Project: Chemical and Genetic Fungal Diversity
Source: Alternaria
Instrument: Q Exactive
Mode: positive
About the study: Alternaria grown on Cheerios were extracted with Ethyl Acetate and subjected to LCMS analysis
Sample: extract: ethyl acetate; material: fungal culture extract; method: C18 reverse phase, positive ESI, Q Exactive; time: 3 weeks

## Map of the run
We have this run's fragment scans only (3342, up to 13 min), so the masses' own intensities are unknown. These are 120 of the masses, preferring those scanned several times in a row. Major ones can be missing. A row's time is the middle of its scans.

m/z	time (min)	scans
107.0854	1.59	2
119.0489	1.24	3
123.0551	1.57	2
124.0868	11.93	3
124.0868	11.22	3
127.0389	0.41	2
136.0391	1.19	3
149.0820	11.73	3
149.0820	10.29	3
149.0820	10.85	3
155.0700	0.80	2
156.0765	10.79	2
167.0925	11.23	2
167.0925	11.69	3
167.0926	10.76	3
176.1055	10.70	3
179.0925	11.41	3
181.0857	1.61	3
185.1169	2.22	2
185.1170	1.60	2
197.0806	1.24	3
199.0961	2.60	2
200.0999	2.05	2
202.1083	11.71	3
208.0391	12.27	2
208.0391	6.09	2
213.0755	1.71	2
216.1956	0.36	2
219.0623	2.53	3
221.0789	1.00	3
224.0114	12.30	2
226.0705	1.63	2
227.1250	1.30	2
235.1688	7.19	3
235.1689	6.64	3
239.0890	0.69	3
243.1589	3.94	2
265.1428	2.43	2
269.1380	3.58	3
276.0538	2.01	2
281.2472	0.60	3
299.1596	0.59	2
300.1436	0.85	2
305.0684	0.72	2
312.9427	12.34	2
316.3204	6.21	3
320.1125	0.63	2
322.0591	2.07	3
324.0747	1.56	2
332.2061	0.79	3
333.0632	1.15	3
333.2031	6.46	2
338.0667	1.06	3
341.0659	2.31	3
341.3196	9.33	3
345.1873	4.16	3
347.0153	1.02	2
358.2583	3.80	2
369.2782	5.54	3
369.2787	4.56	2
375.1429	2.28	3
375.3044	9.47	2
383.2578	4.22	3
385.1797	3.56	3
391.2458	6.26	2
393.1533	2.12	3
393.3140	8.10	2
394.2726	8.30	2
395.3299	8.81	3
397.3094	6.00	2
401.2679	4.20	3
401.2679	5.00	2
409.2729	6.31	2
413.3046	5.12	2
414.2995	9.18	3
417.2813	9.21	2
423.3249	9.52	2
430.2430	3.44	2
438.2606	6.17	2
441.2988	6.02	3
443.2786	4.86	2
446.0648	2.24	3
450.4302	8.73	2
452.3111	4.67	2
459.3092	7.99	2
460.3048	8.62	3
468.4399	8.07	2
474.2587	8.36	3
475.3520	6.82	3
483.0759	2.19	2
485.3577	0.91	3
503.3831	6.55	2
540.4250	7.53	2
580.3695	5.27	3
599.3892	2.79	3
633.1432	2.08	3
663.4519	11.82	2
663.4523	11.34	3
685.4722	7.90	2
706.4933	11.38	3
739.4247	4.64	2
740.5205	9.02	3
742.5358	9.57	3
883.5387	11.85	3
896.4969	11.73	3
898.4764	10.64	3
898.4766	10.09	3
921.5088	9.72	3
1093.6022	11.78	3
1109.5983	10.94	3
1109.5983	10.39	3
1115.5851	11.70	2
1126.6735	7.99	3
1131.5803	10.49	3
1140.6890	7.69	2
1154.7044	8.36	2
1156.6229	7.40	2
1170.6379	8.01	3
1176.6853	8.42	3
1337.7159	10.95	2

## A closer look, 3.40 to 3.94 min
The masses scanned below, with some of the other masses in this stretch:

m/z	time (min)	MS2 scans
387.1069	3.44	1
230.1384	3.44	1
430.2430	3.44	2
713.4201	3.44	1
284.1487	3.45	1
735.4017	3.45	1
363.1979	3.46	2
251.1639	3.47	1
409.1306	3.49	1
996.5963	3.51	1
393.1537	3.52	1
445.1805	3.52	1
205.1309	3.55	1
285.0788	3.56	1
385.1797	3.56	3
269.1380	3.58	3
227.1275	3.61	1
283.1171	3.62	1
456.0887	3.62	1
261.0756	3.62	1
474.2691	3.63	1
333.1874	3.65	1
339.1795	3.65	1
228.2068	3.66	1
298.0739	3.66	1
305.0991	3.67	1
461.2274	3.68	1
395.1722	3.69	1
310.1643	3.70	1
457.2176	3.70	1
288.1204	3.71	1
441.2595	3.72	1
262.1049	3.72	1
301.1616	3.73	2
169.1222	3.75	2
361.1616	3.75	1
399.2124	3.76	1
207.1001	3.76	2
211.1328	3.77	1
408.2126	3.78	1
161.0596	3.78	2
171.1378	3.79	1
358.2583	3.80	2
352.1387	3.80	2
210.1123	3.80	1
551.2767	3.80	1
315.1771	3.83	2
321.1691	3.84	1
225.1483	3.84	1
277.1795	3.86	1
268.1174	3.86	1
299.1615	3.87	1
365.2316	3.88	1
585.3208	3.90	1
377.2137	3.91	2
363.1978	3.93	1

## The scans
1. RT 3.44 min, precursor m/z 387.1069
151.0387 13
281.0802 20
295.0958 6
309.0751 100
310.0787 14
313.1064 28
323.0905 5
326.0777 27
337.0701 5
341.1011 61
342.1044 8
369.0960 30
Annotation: C20H19O8+; most likely C20H18O8 as [M+H]+. No structure assigned. Confidence 0.98.
Peaks:
- m/z 151.0387 C8H7O3+
- m/z 281.0802 C17H13O4+
- m/z 295.0958 C18H15O4+ (loss of C2H4O4)
- m/z 309.0751 C18H13O5+ (loss of C2H6O3)
- m/z 313.1064 C18H17O5+ (loss of C2H2O3)
- m/z 323.0905 C19H15O5+ (loss of CH2O2 + H2O)
- m/z 326.0777 C18H14O6+•
- m/z 337.0701 C19H13O6+
- m/z 341.1011 C19H17O6+ (loss of CH2O2)
- m/z 369.0960 C20H17O7+ (loss of H2O)

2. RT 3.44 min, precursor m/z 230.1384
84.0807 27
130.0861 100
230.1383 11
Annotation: C11H20NO4+; most likely C11H19NO4 as [M+H]+. No structure assigned. Confidence 0.99. Class: Carboxylic acids and derivatives.
Peaks:
- m/z 84.0807 C5H10N+
- m/z 130.0861 C6H12NO2+
- m/z 230.1383 C11H20NO4+ (precursor)

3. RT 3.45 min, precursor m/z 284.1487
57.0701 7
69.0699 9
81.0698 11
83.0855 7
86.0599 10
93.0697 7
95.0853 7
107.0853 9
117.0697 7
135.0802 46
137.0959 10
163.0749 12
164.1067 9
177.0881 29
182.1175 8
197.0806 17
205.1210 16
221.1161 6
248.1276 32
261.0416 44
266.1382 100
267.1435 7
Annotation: The ion is C14H22NO5+. Confidence 0.99.
Peaks:
- m/z 57.0701 C4H9+
- m/z 69.0699 C5H9+
- m/z 81.0698 C6H9+
- m/z 83.0855 C6H11+
- m/z 86.0599 C4H8NO+
- m/z 93.0697 C7H9+
- m/z 95.0853 C7H11+
- m/z 107.0853 C8H11+
- m/z 117.0697 C9H9+
- m/z 135.0802 C9H11O+
- m/z 137.0959 C9H13O+
- m/z 163.0749 C10H11O2+
- m/z 164.1067 C10H14NO+
- m/z 182.1175 C10H16NO2+
- m/z 197.0806 C10H13O4+ (loss of C4H9NO)
- m/z 221.1161 C13H17O3+ (loss of CH5NO2)
- m/z 248.1276 C14H18NO3+ (loss of 2 H2O)
- m/z 266.1382 C14H20NO4+ (loss of H2O)

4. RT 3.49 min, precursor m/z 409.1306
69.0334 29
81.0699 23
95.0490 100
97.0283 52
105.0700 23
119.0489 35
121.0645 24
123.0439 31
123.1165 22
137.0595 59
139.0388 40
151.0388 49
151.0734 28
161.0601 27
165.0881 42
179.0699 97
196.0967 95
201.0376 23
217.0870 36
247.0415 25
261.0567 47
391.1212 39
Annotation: Precursor loses H2O to 391.1212. Small ions: 139.0388 C7H7O3+, 123.1165 C9H15+, 123.0439 C7H7O2+, 121.0645 C8H9O+, 105.0700 C8H9+, 97.0283 C5H5O2+, 95.0490 C6H7O+, 81.0699 C6H9+, 69.0334 C4H5O+.

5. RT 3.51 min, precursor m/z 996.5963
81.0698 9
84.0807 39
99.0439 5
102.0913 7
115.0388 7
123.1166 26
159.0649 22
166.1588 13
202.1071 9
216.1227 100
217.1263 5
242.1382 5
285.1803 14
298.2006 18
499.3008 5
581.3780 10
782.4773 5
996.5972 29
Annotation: Small ions: 166.1588 C11H20N+, 159.0649 C7H11O4+, 123.1166 C9H15+, 115.0388 C5H7O3+, 102.0913 C5H12NO+, 84.0807 C5H10N+, 81.0698 C6H9+.

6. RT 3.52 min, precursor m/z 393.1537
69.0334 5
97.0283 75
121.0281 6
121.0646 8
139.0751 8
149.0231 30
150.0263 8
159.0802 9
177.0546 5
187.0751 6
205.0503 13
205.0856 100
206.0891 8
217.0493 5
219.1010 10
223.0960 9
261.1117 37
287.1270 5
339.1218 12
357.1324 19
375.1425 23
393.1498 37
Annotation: C20H25O8+; most likely C20H24O8 as [M+H]+. No structure assigned. Confidence 0.95.
Peaks:
- m/z 69.0334 C4H5O+
- m/z 97.0283 C5H5O2+
- m/z 121.0281 C7H5O2+
- m/z 121.0646 C8H9O+
- m/z 139.0751 C8H11O2+
- m/z 149.0231 C8H5O3+
- m/z 159.0802 C11H11O+
- m/z 177.0546 C10H9O3+
- m/z 187.0751 C12H11O2+
- m/z 205.0856 C12H13O3+
- m/z 217.0493 C12H9O4+
- m/z 219.1010 C13H15O3+
- m/z 223.0960 C12H15O4+
- m/z 261.1117 C15H17O4+
- m/z 287.1270 C17H19O4+
- m/z 339.1218 C20H19O5+ (loss of 3 H2O)
- m/z 357.1324 C20H21O6+ (loss of 2 H2O)
- m/z 375.1425 C20H23O7+ (loss of H2O)
- m/z 393.1498 C20H25O8+ (precursor)

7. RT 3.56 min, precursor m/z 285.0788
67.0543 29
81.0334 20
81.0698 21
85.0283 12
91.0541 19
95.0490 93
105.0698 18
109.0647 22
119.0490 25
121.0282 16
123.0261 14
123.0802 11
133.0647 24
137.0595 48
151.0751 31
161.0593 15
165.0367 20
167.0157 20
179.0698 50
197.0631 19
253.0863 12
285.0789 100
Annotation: Tentative composition C13H17O5S+. Confidence 0.76.
Peaks:
- m/z 67.0543 C5H7+
- m/z 81.0334 C5H5O+
- m/z 81.0698 C6H9+
- m/z 85.0283 C4H5O2+
- m/z 91.0541 C7H7+
- m/z 95.0490 C6H7O+
- m/z 105.0698 C8H9+
- m/z 109.0647 C7H9O+
- m/z 119.0490 C8H7O+
- m/z 121.0282 C7H5O2+
- m/z 123.0261 C7H7S+
- m/z 123.0802 C8H11O+
- m/z 133.0647 C9H9O+
- m/z 137.0595 C8H9O2+
- m/z 151.0751 C9H11O2+
- m/z 161.0593 C10H9O2+
- m/z 165.0367 C9H9OS+
- m/z 167.0157 C8H7O2S+
- m/z 179.0698 C10H11O3+
- m/z 197.0631 C10H13O2S+ (loss of C3H4O3)
- m/z 285.0789 C13H17O5S+ (precursor)

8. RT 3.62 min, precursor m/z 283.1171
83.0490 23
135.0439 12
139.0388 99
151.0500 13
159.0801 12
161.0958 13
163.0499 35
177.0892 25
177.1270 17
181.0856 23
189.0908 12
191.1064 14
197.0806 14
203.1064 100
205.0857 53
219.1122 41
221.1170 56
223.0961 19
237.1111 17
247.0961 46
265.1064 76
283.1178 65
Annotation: C14H19O6+; most likely C14H18O6 as [M+H]+. No structure assigned. Confidence 0.99.
Peaks:
- m/z 83.0490 C5H7O+
- m/z 135.0439 C8H7O2+
- m/z 139.0388 C7H7O3+
- m/z 159.0801 C11H11O+
- m/z 161.0958 C11H13O+
- m/z 177.1270 C12H17O+
- m/z 181.0856 C10H13O3+
- m/z 189.0908 C12H13O2+ (loss of C2H6O4)
- m/z 191.1064 C12H15O2+ (loss of C2H4O4)
- m/z 197.0806 C10H13O4+ (loss of C4H6O2)
- m/z 203.1064 C13H15O2+ (loss of CH4O4)
- m/z 205.0857 C12H13O3+ (loss of C2H6O3)
- m/z 221.1170 C13H17O3+ (loss of CH2O3)
- m/z 223.0961 C12H15O4+ (loss of C2H4O2)
- m/z 237.1111 C13H17O4+ (loss of CH2O2)
- m/z 247.0961 C14H15O4+ (loss of 2 H2O)
- m/z 265.1064 C14H17O5+ (loss of H2O)
- m/z 283.1178 C14H19O6+ (precursor)

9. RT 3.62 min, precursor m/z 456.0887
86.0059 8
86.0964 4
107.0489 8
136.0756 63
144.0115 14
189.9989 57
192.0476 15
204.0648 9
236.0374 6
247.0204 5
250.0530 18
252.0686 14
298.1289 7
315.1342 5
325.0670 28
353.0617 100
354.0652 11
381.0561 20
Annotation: C18H22N3O7S2+; most likely C18H21N3O7S2 as [M+H]+. No structure assigned. Confidence 0.94. Class: Carboxylic acids and derivatives.
Peaks:
- m/z 86.0059 C3H4NS+
- m/z 86.0964 C5H12N+
- m/z 107.0489 C7H7O+
- m/z 136.0756 C8H10NO+
- m/z 144.0115 C5H6NO2S+
- m/z 192.0476 C10H10NOS+
- m/z 204.0648 C11H10NO3+
- m/z 236.0374 C11H10NO3S+
- m/z 250.0530 C12H12NO3S+
- m/z 252.0686 C12H14NO3S+
- m/z 298.1289 C14H20NO6+
- m/z 315.1342 C17H19N2O4+
- m/z 325.0670 C14H17N2O3S2+
- m/z 353.0617 C15H17N2O4S2+
- m/z 381.0561 C16H17N2O5S2+ (loss of C2H5NO2)

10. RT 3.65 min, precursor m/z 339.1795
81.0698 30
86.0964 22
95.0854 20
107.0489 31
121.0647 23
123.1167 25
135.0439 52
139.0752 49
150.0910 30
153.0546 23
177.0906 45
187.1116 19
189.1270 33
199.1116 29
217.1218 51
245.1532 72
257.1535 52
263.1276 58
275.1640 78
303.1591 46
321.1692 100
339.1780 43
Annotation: Precursor ion composition C18H27O6+; no structure assigned.
Peaks:
- m/z 81.0698 C6H9+
- m/z 95.0854 C7H11+
- m/z 107.0489 C7H7O+
- m/z 121.0647 C8H9O+
- m/z 123.1167 C9H15+
- m/z 135.0439 C8H7O2+
- m/z 139.0752 C8H11O2+
- m/z 153.0546 C8H9O3+
- m/z 177.0906 C11H13O2+
- m/z 187.1116 C13H15O+
- m/z 189.1270 C13H17O+
- m/z 217.1218 C14H17O2+
- m/z 245.1532 C16H21O2+ (loss of C2H6O4)
- m/z 257.1535 C17H21O2+
- m/z 263.1276 C15H19O4+ (loss of C3H8O2)
- m/z 275.1640 C17H23O3+ (loss of CH2O2 + H2O)
- m/z 303.1591 C18H23O4+ (loss of 2 H2O)
- m/z 321.1692 C18H25O5+ (loss of H2O)
- m/z 339.1780 C18H27O6+ (precursor)

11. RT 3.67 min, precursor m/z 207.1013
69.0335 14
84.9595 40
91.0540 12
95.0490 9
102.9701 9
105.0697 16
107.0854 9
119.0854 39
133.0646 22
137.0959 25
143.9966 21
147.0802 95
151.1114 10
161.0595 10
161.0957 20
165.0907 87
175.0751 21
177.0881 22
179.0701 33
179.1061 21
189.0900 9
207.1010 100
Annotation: The ion is C12H15O3+. Confidence 0.99.
Peaks:
- m/z 69.0335 C4H5O+
- m/z 91.0540 C7H7+
- m/z 95.0490 C6H7O+
- m/z 105.0697 C8H9+
- m/z 107.0854 C8H11+
- m/z 119.0854 C9H11+ (loss of C3H4O3)
- m/z 133.0646 C9H9O+ (loss of C3H6O2)
- m/z 137.0959 C9H13O+ (loss of C3H2O2)
- m/z 147.0802 C10H11O+ (loss of C2H4O2)
- m/z 151.1114 C10H15O+ (loss of C2O2)
- m/z 161.0595 C10H9O2+ (loss of C2H6O)
- m/z 161.0957 C11H13O+ (loss of CH2O2)
- m/z 165.0907 C10H13O2+ (loss of C2H2O)
- m/z 175.0751 C11H11O2+ (loss of CH4O)
- m/z 179.0701 C10H11O3+ (loss of C2H4)
- m/z 179.1061 C11H15O2+ (loss of CO)
- m/z 189.0900 C12H13O2+ (loss of H2O)
- m/z 207.1010 C12H15O3+ (precursor)

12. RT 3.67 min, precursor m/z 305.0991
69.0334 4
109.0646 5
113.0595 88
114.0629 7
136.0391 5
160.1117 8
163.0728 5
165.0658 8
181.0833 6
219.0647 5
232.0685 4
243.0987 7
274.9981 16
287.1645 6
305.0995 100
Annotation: Appears at about the same time as scan 8, and the two masses fit one molecule, C14H18O6, as [M+H]+ there and [M+Na]+ here. That would make the ion C14H18NaO6+.
Peaks:
- m/z 69.0334 C4H5O+
- m/z 109.0646 C7H9O+
- m/z 113.0595 C6H9O2+
- m/z 163.0728 C8H12NaO2+
- m/z 181.0833 C8H14NaO3+
- m/z 219.0647 C12H11O4+
- m/z 243.0987 C13H16NaO3+ (loss of CH2O3)
- m/z 305.0995 C14H18NaO6+ (precursor)

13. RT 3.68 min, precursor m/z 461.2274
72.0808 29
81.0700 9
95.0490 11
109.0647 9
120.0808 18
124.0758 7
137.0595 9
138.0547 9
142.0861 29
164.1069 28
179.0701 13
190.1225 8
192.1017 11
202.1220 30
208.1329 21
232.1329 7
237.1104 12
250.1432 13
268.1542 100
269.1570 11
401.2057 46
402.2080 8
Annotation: Tentative composition C24H33N2O7+. Confidence 0.61.
Peaks:
- m/z 72.0808 C4H10N+
- m/z 81.0700 C6H9+
- m/z 95.0490 C6H7O+
- m/z 109.0647 C7H9O+
- m/z 120.0808 C8H10N+
- m/z 124.0758 C7H10NO+
- m/z 137.0595 C8H9O2+
- m/z 138.0547 C7H8NO2+
- m/z 142.0861 C7H12NO2+
- m/z 164.1069 C10H14NO+
- m/z 179.0701 C10H11O3+
- m/z 190.1225 C12H16NO+
- m/z 192.1017 C11H14NO2+
- m/z 202.1220 C13H16NO+
- m/z 208.1329 C12H18NO2+
- m/z 232.1329 C14H18NO2+
- m/z 250.1432 C14H20NO3+
- m/z 268.1542 C14H22NO4+
- m/z 401.2057 C22H29N2O5+ (loss of C2H4O2)

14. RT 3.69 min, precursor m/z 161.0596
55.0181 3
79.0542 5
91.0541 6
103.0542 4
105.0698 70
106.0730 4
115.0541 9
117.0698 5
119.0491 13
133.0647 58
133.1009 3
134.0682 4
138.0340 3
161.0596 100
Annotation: The ion is C10H9O2+. Confidence 1.00.
Peaks:
- m/z 55.0181 C3H3O+
- m/z 79.0542 C6H7+ (loss of C4H2O2)
- m/z 91.0541 C7H7+ (loss of C3H2O2)
- m/z 103.0542 C8H7+ (loss of C2H2O2)
- m/z 105.0698 C8H9+ (loss of C2O2)
- m/z 115.0541 C9H7+ (loss of CH2O2)
- m/z 117.0698 C9H9+ (loss of CO2)
- m/z 119.0491 C8H7O+ (loss of C2H2O)
- m/z 133.0647 C9H9O+ (loss of CO)
- m/z 161.0596 C10H9O2+ (precursor)

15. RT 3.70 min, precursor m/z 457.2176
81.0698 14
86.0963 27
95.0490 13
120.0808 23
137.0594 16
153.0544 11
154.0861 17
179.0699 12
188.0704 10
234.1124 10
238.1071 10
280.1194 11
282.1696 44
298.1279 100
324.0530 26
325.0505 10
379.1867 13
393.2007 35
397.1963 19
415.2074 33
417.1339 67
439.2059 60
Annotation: C21H33N2O9+; most likely C21H32N2O9 as [M+H]+. No structure assigned. Confidence 0.90. Class: Carboxylic acids and derivatives.
Peaks:
- m/z 81.0698 C6H9+
- m/z 86.0963 C5H12N+
- m/z 95.0490 C6H7O+
- m/z 120.0808 C8H10N+
- m/z 137.0594 C8H9O2+
- m/z 153.0544 C8H9O3+
- m/z 154.0861 C8H12NO2+
- m/z 179.0699 C10H11O3+
- m/z 188.0704 C11H10NO2+
- m/z 234.1124 C13H16NO3+
- m/z 238.1071 C12H16NO4+
- m/z 282.1696 C15H24NO4+
- m/z 298.1279 C14H20NO6+
- m/z 379.1867 C19H27N2O6+ (loss of C2H6O3)
- m/z 393.2007 C20H29N2O6+ (loss of CH2O2 + H2O)
- m/z 397.1963 C19H29N2O7+ (loss of C2H4O2)
- m/z 415.2074 C19H31N2O8+ (loss of C2H2O)
- m/z 439.2059 C21H31N2O8+ (loss of H2O)

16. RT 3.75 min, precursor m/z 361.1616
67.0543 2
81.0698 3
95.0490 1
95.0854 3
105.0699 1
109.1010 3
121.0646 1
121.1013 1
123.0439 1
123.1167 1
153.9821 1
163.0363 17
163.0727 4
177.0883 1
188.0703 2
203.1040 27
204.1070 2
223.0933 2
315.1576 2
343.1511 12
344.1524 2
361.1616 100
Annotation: C18H26NaO6+; most likely C18H26O6 as [M+Na]+. No structure assigned. Confidence 0.93.
Peaks:
- m/z 67.0543 C5H7+
- m/z 81.0698 C6H9+
- m/z 95.0490 C6H7O+
- m/z 95.0854 C7H11+
- m/z 105.0699 C8H9+
- m/z 109.1010 C8H13+
- m/z 121.0646 C8H9O+
- m/z 121.1013 C9H13+
- m/z 123.0439 C7H7O2+
- m/z 123.1167 C9H15+
- m/z 163.0363 C7H8NaO3+
- m/z 163.0727 C8H12NaO2+
- m/z 177.0883 C9H14NaO2+
- m/z 203.1040 C11H16NaO2+
- m/z 223.0933 C10H16NaO4+
- m/z 343.1511 C18H24NaO5+ (loss of H2O)
- m/z 361.1616 C18H26NaO6+ (precursor)

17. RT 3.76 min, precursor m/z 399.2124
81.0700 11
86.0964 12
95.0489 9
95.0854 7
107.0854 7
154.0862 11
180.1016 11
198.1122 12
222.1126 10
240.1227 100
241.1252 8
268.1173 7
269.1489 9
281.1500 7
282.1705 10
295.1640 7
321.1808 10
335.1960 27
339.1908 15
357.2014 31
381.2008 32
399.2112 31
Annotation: C19H31N2O7+; most likely C19H30N2O7 as [M+H]+. No structure assigned. Confidence 0.85.
Peaks:
- m/z 81.0700 C6H9+
- m/z 86.0964 C5H12N+
- m/z 95.0489 C6H7O+
- m/z 95.0854 C7H11+
- m/z 107.0854 C8H11+
- m/z 154.0862 C8H12NO2+
- m/z 180.1016 C10H14NO2+
- m/z 198.1122 C10H16NO3+
- m/z 222.1126 C12H16NO3+
- m/z 240.1227 C12H18NO4+
- m/z 268.1173 C13H18NO5+
- m/z 269.1489 C13H21N2O4+
- m/z 281.1500 C14H21N2O4+
- m/z 282.1705 C15H24NO4+
- m/z 295.1640 C15H23N2O4+
- m/z 321.1808 C17H25N2O4+ (loss of C2H6O3)
- m/z 335.1960 C18H27N2O4+ (loss of CH2O2 + H2O)
- m/z 339.1908 C17H27N2O5+ (loss of C2H4O2)
- m/z 357.2014 C17H29N2O6+ (loss of C2H2O)
- m/z 381.2008 C19H29N2O6+ (loss of H2O)
- m/z 399.2112 C19H31N2O7+ (precursor)

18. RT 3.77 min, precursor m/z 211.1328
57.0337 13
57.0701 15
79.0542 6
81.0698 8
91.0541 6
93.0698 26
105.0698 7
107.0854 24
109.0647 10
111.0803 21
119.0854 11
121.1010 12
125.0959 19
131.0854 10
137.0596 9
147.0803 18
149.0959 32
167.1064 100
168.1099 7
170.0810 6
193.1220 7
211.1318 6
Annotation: The ion is C12H19O3+. Confidence 1.00.
Peaks:
- m/z 57.0337 C3H5O+
- m/z 57.0701 C4H9+
- m/z 79.0542 C6H7+
- m/z 81.0698 C6H9+
- m/z 91.0541 C7H7+
- m/z 93.0698 C7H9+
- m/z 105.0698 C8H9+
- m/z 107.0854 C8H11+
- m/z 109.0647 C7H9O+
- m/z 111.0803 C7H11O+
- m/z 119.0854 C9H11+ (loss of C3H8O3)
- m/z 121.1010 C9H13+ (loss of C3H6O3)
- m/z 125.0959 C8H13O+ (loss of C4H6O2)
- m/z 131.0854 C10H11+
- m/z 137.0596 C8H9O2+ (loss of C4H10O)
- m/z 147.0803 C10H11O+
- m/z 149.0959 C10H13O+ (loss of C2H6O2)
- m/z 167.1064 C10H15O2+ (loss of C2H4O)
- m/z 193.1220 C12H17O2+ (loss of H2O)
- m/z 211.1318 C12H19O3+ (precursor)

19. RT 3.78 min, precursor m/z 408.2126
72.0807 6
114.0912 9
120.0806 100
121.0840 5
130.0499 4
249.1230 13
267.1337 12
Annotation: C20H30N3O6+; most likely C20H29N3O6 as [M+H]+. No structure assigned. Confidence 0.99. Class: Polypeptides.
Ranked candidates for C20H29N3O6 [M+H]+:
- CC(=O)NC(C(=O)NC(Cc1ccccc1)C(=O)NC(C(=O)O)C(C)O)C(C)C (in silico) 15%
- something else 85%
Peaks:
- m/z 72.0807 C4H10N+
- m/z 114.0912 C6H12NO+
- m/z 120.0806 C8H10N+
- m/z 130.0499 C5H8NO3+
- m/z 249.1230 C13H17N2O3+
- m/z 267.1337 C13H19N2O4+

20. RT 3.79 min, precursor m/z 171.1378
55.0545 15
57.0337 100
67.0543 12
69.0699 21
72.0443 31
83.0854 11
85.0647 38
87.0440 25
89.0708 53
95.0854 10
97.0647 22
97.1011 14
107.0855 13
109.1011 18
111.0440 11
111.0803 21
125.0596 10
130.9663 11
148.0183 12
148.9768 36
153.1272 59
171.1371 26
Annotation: C10H19O2+; most likely C10H18O2 as [M+H]+. No structure assigned. Confidence 0.98.
Peaks:
- m/z 55.0545 C4H7+
- m/z 57.0337 C3H5O+
- m/z 67.0543 C5H7+
- m/z 69.0699 C5H9+
- m/z 83.0854 C6H11+ (loss of C4H8O2)
- m/z 85.0647 C5H9O+ (loss of C5H10O)
- m/z 87.0440 C4H7O2+ (loss of C6H12)
- m/z 95.0854 C7H11+ (loss of C3H8O2)
- m/z 97.0647 C6H9O+ (loss of C4H10O)
- m/z 97.1011 C7H13+ (loss of C3H6O2)
- m/z 107.0855 C8H11+
- m/z 109.1011 C8H13+ (loss of C2H6O2)
- m/z 111.0803 C7H11O+ (loss of C3H8O)
- m/z 153.1272 C10H17O+ (loss of H2O)
- m/z 171.1371 C10H19O2+ (precursor)

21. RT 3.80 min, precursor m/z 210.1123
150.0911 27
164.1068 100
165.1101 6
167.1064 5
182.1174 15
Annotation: The ion is C11H16NO3+. Confidence 1.00.
Peaks:
- m/z 150.0911 C9H12NO+ (loss of C2H4O2)
- m/z 164.1068 C10H14NO+ (loss of CH2O2)
- m/z 167.1064 C10H15O2+ (loss of HNCO)
- m/z 182.1174 C10H16NO2+ (loss of CO)

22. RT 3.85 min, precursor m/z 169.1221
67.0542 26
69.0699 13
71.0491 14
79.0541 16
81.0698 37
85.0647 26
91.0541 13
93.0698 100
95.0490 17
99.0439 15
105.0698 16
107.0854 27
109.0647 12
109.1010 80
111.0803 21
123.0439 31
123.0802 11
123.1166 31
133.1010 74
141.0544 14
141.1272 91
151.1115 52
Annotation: The ion is C10H17O2+. Confidence 1.00.
Peaks:
- m/z 67.0542 C5H7+
- m/z 69.0699 C5H9+
- m/z 71.0491 C4H7O+ (loss of C6H10O)
- m/z 79.0541 C6H7+ (loss of C4H10O2)
- m/z 81.0698 C6H9+ (loss of C4H8O2)
- m/z 85.0647 C5H9O+ (loss of C5H8O)
- m/z 91.0541 C7H7+
- m/z 93.0698 C7H9+ (loss of C3H8O2)
- m/z 95.0490 C6H7O+ (loss of C4H10O)
- m/z 99.0439 C5H7O2+ (loss of C5H10)
- m/z 105.0698 C8H9+
- m/z 107.0854 C8H11+ (loss of C2H6O2)
- m/z 109.0647 C7H9O+ (loss of C3H8O)
- m/z 109.1010 C8H13+ (loss of C2H4O2)
- m/z 111.0803 C7H11O+ (loss of C3H6O)
- m/z 123.0802 C8H11O+ (loss of C2H6O)
- m/z 123.1166 C9H15+ (loss of CH2O2)
- m/z 133.1010 C10H13+ (loss of 2 H2O)
- m/z 141.1272 C9H17O+ (loss of CO)
- m/z 151.1115 C10H15O+ (loss of H2O)

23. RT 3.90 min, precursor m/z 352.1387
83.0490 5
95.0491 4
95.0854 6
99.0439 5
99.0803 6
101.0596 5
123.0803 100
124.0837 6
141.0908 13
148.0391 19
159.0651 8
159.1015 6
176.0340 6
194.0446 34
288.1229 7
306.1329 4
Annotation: C17H22NO7+; most likely C17H21NO7 as [M+H]+. No structure assigned. Confidence 0.97.
Peaks:
- m/z 83.0490 C5H7O+
- m/z 95.0491 C6H7O+
- m/z 95.0854 C7H11+
- m/z 99.0439 C5H7O2+
- m/z 99.0803 C6H11O+
- m/z 101.0596 C5H9O2+
- m/z 123.0803 C8H11O+
- m/z 141.0908 C8H13O2+
- m/z 148.0391 C8H6NO2+
- m/z 159.0651 C7H11O4+
- m/z 159.1015 C8H15O3+
- m/z 176.0340 C9H6NO3+
- m/z 194.0446 C9H8NO4+
- m/z 288.1229 C16H18NO4+ (loss of CH2O2 + H2O)
- m/z 306.1329 C16H20NO5+ (loss of CH2O2)

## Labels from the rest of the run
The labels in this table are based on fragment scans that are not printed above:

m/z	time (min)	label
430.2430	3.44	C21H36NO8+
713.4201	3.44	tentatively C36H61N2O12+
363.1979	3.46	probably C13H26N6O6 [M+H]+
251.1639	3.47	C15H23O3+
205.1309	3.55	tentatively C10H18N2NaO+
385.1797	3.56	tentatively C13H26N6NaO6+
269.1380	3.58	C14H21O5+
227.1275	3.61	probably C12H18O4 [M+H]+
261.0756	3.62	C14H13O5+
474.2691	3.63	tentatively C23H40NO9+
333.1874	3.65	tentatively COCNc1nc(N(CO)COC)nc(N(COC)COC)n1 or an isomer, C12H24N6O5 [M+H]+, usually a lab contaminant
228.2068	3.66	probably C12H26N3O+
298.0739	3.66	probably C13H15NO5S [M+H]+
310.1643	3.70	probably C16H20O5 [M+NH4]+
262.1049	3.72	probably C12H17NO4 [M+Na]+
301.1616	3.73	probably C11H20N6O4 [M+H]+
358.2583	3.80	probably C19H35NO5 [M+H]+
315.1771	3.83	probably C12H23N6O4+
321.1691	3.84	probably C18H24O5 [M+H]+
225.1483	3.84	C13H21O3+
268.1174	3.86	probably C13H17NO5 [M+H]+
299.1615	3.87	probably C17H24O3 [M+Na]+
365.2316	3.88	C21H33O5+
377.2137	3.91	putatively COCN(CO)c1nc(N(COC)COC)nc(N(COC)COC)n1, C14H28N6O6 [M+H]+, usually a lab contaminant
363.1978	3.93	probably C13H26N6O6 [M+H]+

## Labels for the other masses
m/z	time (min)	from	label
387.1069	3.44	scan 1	probably C20H18O8 [M+H]+
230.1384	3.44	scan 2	probably C11H19NO4 [M+H]+
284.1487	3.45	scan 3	C14H22NO5+
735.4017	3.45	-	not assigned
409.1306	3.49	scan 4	not assigned
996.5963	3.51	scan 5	not assigned
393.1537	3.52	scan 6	probably C20H24O8 [M+H]+
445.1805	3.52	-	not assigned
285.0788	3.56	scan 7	tentatively C13H17O5S+
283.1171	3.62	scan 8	probably C14H18O6 [M+H]+
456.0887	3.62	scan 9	probably C18H21N3O7S2 [M+H]+
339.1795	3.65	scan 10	C18H27O6+
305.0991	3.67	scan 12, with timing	probably [M+Na]+ of the molecule that gives 283.1171 (C14H18O6)
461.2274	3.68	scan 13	tentatively C24H33N2O7+
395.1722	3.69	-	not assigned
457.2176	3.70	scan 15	probably C21H32N2O9 [M+H]+
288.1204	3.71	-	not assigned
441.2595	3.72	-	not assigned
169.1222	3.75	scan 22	C10H17O2+
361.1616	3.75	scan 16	probably C18H26O6 [M+Na]+
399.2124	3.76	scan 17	probably C19H30N2O7 [M+H]+
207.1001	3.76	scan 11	C12H15O3+
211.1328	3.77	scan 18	C12H19O3+
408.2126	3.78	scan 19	probably C20H29N3O6 [M+H]+
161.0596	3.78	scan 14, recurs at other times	C10H9O2+ (perhaps background, or a peak's tail)
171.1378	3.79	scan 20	probably C10H18O2 [M+H]+
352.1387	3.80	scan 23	probably C17H21NO7 [M+H]+
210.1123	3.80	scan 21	C11H16NO3+
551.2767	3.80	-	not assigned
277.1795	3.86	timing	probably [M+H]+ of the molecule that gives 299.1615 (C17H24O3)
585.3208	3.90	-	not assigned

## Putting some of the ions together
- At 3.62 min, 2 masses probably come from one molecule, C14H18O6: 283.1171 [M+H]+ and 305.0991 [M+Na]+.
- At 3.87 min, 2 masses probably come from one molecule, C17H24O3: 299.1615 [M+Na]+ and 277.1795 [M+H]+.